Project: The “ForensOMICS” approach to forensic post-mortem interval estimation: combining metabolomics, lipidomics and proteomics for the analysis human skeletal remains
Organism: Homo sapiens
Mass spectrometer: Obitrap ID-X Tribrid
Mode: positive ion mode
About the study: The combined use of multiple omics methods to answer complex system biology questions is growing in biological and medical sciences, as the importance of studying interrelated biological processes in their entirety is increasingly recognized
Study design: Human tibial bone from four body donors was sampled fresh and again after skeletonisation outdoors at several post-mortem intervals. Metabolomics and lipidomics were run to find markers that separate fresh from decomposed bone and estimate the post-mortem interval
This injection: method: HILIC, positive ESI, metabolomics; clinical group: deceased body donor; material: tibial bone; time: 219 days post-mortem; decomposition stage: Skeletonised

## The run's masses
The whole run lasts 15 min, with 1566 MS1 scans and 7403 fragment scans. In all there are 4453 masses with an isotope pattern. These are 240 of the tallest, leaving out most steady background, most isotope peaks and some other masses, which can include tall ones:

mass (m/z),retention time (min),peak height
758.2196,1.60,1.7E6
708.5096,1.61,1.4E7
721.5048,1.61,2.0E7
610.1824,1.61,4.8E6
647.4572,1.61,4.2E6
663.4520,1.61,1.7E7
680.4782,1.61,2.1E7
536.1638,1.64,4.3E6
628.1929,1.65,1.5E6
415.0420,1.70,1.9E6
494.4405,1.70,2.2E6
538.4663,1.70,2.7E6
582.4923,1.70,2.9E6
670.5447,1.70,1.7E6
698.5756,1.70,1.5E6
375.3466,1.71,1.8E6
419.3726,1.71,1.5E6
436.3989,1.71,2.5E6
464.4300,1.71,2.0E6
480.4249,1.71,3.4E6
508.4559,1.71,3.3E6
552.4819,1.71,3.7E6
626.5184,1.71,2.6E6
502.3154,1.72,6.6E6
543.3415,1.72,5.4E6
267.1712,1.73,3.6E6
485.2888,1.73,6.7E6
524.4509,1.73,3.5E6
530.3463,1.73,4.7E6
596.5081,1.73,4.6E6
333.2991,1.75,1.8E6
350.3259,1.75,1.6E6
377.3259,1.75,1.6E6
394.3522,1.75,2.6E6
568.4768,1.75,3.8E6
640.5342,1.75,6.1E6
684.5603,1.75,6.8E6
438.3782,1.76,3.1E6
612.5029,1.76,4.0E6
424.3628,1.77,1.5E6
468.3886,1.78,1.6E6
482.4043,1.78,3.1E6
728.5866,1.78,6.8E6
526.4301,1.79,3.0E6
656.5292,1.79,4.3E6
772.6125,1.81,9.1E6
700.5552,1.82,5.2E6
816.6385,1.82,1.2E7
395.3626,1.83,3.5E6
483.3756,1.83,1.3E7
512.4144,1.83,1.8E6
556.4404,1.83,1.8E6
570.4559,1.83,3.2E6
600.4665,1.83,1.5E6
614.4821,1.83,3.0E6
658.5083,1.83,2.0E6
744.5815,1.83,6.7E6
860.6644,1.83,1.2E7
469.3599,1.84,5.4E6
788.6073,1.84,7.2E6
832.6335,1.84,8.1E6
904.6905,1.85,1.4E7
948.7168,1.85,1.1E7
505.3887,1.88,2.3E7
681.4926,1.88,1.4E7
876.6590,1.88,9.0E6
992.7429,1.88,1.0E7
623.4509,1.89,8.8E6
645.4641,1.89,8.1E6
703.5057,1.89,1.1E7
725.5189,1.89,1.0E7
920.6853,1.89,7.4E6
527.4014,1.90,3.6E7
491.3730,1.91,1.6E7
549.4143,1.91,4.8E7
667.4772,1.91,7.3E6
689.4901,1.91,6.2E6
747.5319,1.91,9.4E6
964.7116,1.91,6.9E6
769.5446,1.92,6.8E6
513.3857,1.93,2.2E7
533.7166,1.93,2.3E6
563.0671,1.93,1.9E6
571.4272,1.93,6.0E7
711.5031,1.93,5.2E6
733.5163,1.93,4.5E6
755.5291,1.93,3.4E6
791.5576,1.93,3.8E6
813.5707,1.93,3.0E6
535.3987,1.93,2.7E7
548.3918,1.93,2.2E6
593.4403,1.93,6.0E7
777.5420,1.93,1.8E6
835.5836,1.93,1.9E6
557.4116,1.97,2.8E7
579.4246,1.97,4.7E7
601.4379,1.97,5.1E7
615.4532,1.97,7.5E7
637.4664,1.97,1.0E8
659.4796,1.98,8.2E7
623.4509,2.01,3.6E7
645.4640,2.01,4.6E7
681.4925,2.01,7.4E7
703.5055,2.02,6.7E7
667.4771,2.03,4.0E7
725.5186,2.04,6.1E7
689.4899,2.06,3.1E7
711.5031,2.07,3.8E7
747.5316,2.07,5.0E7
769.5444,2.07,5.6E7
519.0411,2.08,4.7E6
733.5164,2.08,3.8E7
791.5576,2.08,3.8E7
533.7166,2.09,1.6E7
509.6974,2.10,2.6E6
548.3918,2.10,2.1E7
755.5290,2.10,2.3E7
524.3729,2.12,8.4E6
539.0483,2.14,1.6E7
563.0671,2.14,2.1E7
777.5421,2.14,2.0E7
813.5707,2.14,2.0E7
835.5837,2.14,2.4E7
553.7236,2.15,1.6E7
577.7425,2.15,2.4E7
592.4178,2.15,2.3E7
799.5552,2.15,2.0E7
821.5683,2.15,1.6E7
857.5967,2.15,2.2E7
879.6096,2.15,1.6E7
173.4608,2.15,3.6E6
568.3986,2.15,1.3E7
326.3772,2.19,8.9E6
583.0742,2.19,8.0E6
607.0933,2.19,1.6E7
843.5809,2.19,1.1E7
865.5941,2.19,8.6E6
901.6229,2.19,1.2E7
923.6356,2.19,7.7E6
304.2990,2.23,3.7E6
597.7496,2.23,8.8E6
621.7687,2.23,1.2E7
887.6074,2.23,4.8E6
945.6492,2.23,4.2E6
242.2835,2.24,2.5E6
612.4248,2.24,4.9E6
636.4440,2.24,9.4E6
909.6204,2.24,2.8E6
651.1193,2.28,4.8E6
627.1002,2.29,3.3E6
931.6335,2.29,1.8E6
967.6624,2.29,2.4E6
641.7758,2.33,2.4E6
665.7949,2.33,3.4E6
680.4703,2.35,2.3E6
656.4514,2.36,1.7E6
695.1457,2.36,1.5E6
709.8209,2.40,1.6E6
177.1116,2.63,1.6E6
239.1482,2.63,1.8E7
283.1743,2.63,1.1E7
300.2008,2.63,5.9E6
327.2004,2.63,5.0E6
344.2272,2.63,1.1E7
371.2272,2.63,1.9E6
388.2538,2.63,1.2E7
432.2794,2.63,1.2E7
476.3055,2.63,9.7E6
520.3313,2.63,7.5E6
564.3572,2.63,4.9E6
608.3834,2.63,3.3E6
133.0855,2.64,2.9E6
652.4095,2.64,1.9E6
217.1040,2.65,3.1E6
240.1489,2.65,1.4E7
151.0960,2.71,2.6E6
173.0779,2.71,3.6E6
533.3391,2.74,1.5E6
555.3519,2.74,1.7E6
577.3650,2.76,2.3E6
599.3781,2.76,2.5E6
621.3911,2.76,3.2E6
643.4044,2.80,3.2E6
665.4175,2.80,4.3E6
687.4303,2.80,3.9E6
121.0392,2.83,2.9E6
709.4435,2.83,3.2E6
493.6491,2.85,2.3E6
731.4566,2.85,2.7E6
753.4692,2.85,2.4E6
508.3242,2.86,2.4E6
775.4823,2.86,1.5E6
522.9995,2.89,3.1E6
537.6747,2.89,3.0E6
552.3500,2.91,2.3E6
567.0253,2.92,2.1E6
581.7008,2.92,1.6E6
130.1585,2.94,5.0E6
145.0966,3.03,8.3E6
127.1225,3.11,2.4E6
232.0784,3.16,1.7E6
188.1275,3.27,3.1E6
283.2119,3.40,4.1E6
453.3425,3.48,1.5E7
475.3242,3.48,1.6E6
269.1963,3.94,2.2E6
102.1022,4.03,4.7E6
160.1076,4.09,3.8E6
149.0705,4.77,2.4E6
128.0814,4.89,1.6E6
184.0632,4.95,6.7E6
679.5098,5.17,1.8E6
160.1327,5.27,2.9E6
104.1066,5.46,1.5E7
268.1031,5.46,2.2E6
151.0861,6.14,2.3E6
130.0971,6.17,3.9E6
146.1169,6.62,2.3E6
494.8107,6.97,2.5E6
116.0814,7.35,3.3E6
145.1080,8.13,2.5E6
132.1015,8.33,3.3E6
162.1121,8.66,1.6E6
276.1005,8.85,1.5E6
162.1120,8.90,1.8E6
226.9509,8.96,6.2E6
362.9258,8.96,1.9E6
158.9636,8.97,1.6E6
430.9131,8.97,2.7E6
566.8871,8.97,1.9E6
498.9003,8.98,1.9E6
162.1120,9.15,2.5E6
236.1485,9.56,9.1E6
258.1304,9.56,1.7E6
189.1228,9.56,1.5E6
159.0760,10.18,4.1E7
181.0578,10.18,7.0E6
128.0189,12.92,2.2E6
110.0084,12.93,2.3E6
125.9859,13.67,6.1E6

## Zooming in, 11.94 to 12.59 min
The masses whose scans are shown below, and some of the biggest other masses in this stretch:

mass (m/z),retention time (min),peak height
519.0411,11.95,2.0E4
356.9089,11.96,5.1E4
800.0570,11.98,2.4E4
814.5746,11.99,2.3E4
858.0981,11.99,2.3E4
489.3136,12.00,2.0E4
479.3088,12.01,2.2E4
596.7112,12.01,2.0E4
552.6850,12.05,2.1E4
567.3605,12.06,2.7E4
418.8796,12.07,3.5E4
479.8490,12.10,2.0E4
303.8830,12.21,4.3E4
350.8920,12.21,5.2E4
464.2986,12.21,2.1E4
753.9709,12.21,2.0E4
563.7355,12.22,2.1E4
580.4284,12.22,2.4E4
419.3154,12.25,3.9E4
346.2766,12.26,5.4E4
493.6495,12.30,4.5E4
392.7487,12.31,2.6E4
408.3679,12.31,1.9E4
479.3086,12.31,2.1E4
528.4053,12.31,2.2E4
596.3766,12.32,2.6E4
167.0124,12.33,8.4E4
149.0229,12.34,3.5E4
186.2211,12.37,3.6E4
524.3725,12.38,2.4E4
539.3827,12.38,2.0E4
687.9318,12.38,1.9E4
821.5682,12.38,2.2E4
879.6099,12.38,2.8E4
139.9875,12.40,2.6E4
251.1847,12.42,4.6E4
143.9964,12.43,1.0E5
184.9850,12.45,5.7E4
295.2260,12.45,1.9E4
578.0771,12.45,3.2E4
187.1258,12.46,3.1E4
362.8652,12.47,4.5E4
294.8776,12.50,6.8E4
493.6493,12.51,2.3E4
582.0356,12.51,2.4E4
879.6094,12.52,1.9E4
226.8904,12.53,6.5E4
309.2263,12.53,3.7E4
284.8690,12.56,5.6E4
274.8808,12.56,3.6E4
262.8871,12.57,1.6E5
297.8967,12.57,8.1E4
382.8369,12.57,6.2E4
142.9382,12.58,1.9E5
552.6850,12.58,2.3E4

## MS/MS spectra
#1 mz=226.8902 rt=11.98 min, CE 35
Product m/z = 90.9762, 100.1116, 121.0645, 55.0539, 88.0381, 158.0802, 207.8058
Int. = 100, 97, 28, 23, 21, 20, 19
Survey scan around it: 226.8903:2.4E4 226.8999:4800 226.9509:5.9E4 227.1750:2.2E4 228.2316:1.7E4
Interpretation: Unknown. The spectrum may be mixed.

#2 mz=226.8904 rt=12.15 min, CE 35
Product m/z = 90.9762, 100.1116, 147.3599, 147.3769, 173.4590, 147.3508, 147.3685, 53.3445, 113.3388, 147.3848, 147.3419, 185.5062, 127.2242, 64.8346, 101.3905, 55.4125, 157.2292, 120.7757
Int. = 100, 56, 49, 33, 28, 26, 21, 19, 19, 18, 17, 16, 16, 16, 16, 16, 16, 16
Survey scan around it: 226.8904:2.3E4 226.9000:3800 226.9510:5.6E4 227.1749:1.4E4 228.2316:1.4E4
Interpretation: Likely inorganic or metal-containing ion. A better scan would help confirm this. Estimated probability 0.78. The spectrum may be mixed.

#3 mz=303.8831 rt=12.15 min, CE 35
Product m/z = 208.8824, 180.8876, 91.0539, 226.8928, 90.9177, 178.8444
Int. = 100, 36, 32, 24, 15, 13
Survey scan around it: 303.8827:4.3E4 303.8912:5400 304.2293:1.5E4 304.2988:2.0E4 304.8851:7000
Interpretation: Likely inorganic or metal-containing ion. Estimated probability 0.80. The spectrum may be mixed.

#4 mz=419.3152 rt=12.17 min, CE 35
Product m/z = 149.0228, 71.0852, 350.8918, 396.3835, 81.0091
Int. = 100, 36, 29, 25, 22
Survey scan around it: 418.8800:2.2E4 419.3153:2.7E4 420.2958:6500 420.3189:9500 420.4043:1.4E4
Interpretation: Tentative composition C26H43O4+. Estimated probability 0.60.
Annotated peaks:
71.0852 C5H11+
149.0228 C8H5O3+

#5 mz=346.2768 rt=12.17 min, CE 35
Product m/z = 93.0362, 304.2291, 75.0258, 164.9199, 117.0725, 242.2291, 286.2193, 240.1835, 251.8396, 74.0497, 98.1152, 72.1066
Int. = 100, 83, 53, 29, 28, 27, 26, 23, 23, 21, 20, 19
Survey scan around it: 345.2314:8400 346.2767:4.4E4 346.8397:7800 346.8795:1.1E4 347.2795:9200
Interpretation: Neutral losses: C3H6 to 304.2291. Tentative formulas, best first: C19H40NO2S+, score 0.14.

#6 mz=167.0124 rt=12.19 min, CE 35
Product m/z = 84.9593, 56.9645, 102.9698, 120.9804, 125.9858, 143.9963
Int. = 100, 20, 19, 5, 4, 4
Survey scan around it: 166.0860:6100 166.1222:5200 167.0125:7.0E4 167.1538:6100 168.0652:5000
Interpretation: Likely inorganic or metal-containing ion. Estimated probability 0.80.

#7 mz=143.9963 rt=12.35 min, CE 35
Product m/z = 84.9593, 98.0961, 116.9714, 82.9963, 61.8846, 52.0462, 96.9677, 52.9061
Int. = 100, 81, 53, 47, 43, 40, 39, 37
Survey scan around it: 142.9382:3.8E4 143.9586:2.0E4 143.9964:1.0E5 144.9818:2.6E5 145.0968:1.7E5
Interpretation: Likely inorganic or metal-containing ion. Estimated probability 0.65.

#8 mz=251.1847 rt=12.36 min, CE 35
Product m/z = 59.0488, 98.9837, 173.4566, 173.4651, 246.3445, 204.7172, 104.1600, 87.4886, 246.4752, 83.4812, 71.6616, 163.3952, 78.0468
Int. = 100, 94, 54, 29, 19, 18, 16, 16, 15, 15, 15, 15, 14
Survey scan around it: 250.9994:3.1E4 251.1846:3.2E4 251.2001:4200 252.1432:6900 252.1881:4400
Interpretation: Ion formula C12H27O5+; adduct and structure open. A better scan would help confirm this. Much of the strong signal is not assigned to this ion. The spectrum may be mixed.

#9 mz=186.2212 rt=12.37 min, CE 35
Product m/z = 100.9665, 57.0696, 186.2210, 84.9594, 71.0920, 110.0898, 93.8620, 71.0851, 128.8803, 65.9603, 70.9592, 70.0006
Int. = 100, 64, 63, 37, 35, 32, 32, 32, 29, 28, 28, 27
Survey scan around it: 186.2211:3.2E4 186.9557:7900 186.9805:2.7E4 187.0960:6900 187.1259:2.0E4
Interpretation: Tentative composition C12H28N+. Much of the strong signal is not assigned to this ion.

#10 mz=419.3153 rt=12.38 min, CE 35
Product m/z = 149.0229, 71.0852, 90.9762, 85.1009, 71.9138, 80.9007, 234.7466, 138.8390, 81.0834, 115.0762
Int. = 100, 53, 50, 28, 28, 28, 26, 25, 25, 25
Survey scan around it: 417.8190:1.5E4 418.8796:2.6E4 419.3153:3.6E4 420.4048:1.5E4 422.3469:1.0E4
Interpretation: Tentative composition C26H43O4+.

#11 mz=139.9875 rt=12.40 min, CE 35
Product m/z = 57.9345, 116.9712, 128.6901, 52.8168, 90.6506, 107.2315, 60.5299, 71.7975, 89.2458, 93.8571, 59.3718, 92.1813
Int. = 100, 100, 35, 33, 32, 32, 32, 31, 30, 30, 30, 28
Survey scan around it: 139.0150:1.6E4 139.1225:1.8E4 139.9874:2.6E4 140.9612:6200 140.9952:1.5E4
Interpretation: Likely inorganic or metal-containing ion. A better scan would help confirm this. Estimated probability 0.78.

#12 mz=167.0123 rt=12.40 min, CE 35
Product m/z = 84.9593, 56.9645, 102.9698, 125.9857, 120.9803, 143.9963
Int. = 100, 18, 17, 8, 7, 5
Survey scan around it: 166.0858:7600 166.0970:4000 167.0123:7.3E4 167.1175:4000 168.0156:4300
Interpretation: Likely inorganic or metal-containing ion. Estimated probability 0.80.

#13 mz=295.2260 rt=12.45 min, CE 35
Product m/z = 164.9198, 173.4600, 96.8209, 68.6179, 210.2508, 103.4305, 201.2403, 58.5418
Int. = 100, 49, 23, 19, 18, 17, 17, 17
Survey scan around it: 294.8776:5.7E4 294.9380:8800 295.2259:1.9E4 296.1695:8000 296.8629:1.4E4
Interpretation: Tentative composition C18H31O3+. A better scan would help confirm this. Much of the strong signal is not assigned to this ion. The spectrum may be mixed.

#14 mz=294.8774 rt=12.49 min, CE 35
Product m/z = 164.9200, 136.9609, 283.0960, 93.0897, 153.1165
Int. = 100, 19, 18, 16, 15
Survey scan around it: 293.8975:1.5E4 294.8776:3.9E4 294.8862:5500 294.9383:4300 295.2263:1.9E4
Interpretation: Likely inorganic or metal-containing ion. A better scan would help confirm this. Estimated probability 0.78.

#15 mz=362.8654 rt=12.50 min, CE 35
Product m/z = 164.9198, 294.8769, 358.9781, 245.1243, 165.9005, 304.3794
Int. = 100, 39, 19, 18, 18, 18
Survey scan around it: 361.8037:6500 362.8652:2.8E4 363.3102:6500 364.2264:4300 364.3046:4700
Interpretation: Likely inorganic or metal-containing ion. Estimated probability 0.65.

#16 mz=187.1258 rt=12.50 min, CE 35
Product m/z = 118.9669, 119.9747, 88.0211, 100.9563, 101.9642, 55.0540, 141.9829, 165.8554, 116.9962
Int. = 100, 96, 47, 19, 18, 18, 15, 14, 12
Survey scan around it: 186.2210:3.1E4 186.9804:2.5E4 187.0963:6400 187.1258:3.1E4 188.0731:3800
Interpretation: Tentative composition C9H19N2S+. Much of the strong signal is not assigned to this ion. The spectrum may be mixed.

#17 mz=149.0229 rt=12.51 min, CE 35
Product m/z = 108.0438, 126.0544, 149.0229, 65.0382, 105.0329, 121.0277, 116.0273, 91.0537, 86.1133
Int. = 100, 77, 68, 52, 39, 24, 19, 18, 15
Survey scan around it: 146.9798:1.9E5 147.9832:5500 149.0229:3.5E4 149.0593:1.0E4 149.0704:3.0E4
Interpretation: Ion formula C8H5O3+; adduct and structure open. May be an in-source fragment. Much of the strong signal is not assigned to this ion. The spectrum may be mixed.

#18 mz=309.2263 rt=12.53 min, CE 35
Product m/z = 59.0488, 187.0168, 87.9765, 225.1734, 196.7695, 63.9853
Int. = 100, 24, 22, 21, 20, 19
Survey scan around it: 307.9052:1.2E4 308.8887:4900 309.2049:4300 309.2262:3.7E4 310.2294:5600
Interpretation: Tentatively PPG (5), CC(O)COC(C)COC(C)COC(C)COC(C)CO (C15H32O6, [M+H]+). Much of the strong signal is not assigned to this ion.

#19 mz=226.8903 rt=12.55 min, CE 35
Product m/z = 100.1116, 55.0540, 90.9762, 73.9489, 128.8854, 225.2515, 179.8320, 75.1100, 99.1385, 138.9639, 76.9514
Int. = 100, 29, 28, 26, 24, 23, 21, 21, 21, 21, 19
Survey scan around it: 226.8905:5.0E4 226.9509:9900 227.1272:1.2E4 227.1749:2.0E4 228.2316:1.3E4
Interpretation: Unknown.

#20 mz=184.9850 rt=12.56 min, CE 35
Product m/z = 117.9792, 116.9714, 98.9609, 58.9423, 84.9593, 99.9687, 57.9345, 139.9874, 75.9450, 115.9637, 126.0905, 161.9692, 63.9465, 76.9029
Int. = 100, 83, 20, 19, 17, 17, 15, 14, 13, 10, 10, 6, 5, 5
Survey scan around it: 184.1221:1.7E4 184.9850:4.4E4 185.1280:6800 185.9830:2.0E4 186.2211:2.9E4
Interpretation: Likely inorganic or metal-containing ion. Estimated probability 0.80.

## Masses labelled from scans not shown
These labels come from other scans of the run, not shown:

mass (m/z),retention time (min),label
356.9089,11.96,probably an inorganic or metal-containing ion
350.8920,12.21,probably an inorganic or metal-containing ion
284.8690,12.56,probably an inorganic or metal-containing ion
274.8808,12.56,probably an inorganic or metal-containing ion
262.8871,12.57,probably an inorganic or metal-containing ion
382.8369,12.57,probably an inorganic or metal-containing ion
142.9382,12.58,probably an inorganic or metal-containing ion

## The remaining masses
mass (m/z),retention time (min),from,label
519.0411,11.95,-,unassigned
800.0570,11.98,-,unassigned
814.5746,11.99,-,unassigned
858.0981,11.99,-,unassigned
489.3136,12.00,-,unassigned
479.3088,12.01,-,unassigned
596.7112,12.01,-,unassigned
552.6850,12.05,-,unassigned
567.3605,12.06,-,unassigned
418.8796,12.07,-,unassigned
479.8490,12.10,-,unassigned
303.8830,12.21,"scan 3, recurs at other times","probably an inorganic or metal-containing ion (perhaps background, or a peak's tail)"
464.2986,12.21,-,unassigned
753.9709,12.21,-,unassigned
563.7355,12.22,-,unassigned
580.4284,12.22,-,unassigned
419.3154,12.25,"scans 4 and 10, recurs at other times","tentatively C26H43O4+ (perhaps background, or a peak's tail)"
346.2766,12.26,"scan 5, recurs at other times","unassigned (perhaps background, or a peak's tail)"
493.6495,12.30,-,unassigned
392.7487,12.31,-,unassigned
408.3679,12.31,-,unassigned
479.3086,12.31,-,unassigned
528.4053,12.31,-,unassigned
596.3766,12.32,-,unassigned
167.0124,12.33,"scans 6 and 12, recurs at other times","probably an inorganic or metal-containing ion (perhaps background, or a peak's tail)"
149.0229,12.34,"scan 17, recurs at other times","probably C8H5O3+ (the spectrum may be mixed) (perhaps background, or a peak's tail)"
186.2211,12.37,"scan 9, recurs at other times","tentatively C12H28N+ (the spectrum may be mixed) (perhaps background, or a peak's tail)"
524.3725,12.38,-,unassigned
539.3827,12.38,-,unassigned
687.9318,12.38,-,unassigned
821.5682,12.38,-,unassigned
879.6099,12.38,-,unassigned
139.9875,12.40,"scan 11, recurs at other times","probably an inorganic or metal-containing ion (perhaps background, or a peak's tail)"
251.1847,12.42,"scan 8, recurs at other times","probably C12H27O5+ (the spectrum may be mixed) (perhaps background, or a peak's tail)"
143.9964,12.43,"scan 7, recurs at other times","probably an inorganic or metal-containing ion (perhaps background, or a peak's tail)"
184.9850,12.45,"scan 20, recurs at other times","probably an inorganic or metal-containing ion (perhaps background, or a peak's tail)"
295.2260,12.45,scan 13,tentatively C18H31O3+ (the spectrum may be mixed)
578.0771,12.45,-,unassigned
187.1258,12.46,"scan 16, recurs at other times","tentatively C9H19N2S+ (the spectrum may be mixed) (perhaps background, or a peak's tail)"
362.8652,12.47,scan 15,probably an inorganic or metal-containing ion
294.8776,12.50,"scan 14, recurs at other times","probably an inorganic or metal-containing ion (perhaps background, or a peak's tail)"
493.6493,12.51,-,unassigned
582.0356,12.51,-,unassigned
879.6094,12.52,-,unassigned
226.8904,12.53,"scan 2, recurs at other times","probably an inorganic or metal-containing ion (perhaps background, or a peak's tail)"
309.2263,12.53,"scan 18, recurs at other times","tentatively PPG (5), C15H32O6 [M+H]+ (the spectrum may be mixed), usually a lab contaminant (perhaps background, or a peak's tail)"
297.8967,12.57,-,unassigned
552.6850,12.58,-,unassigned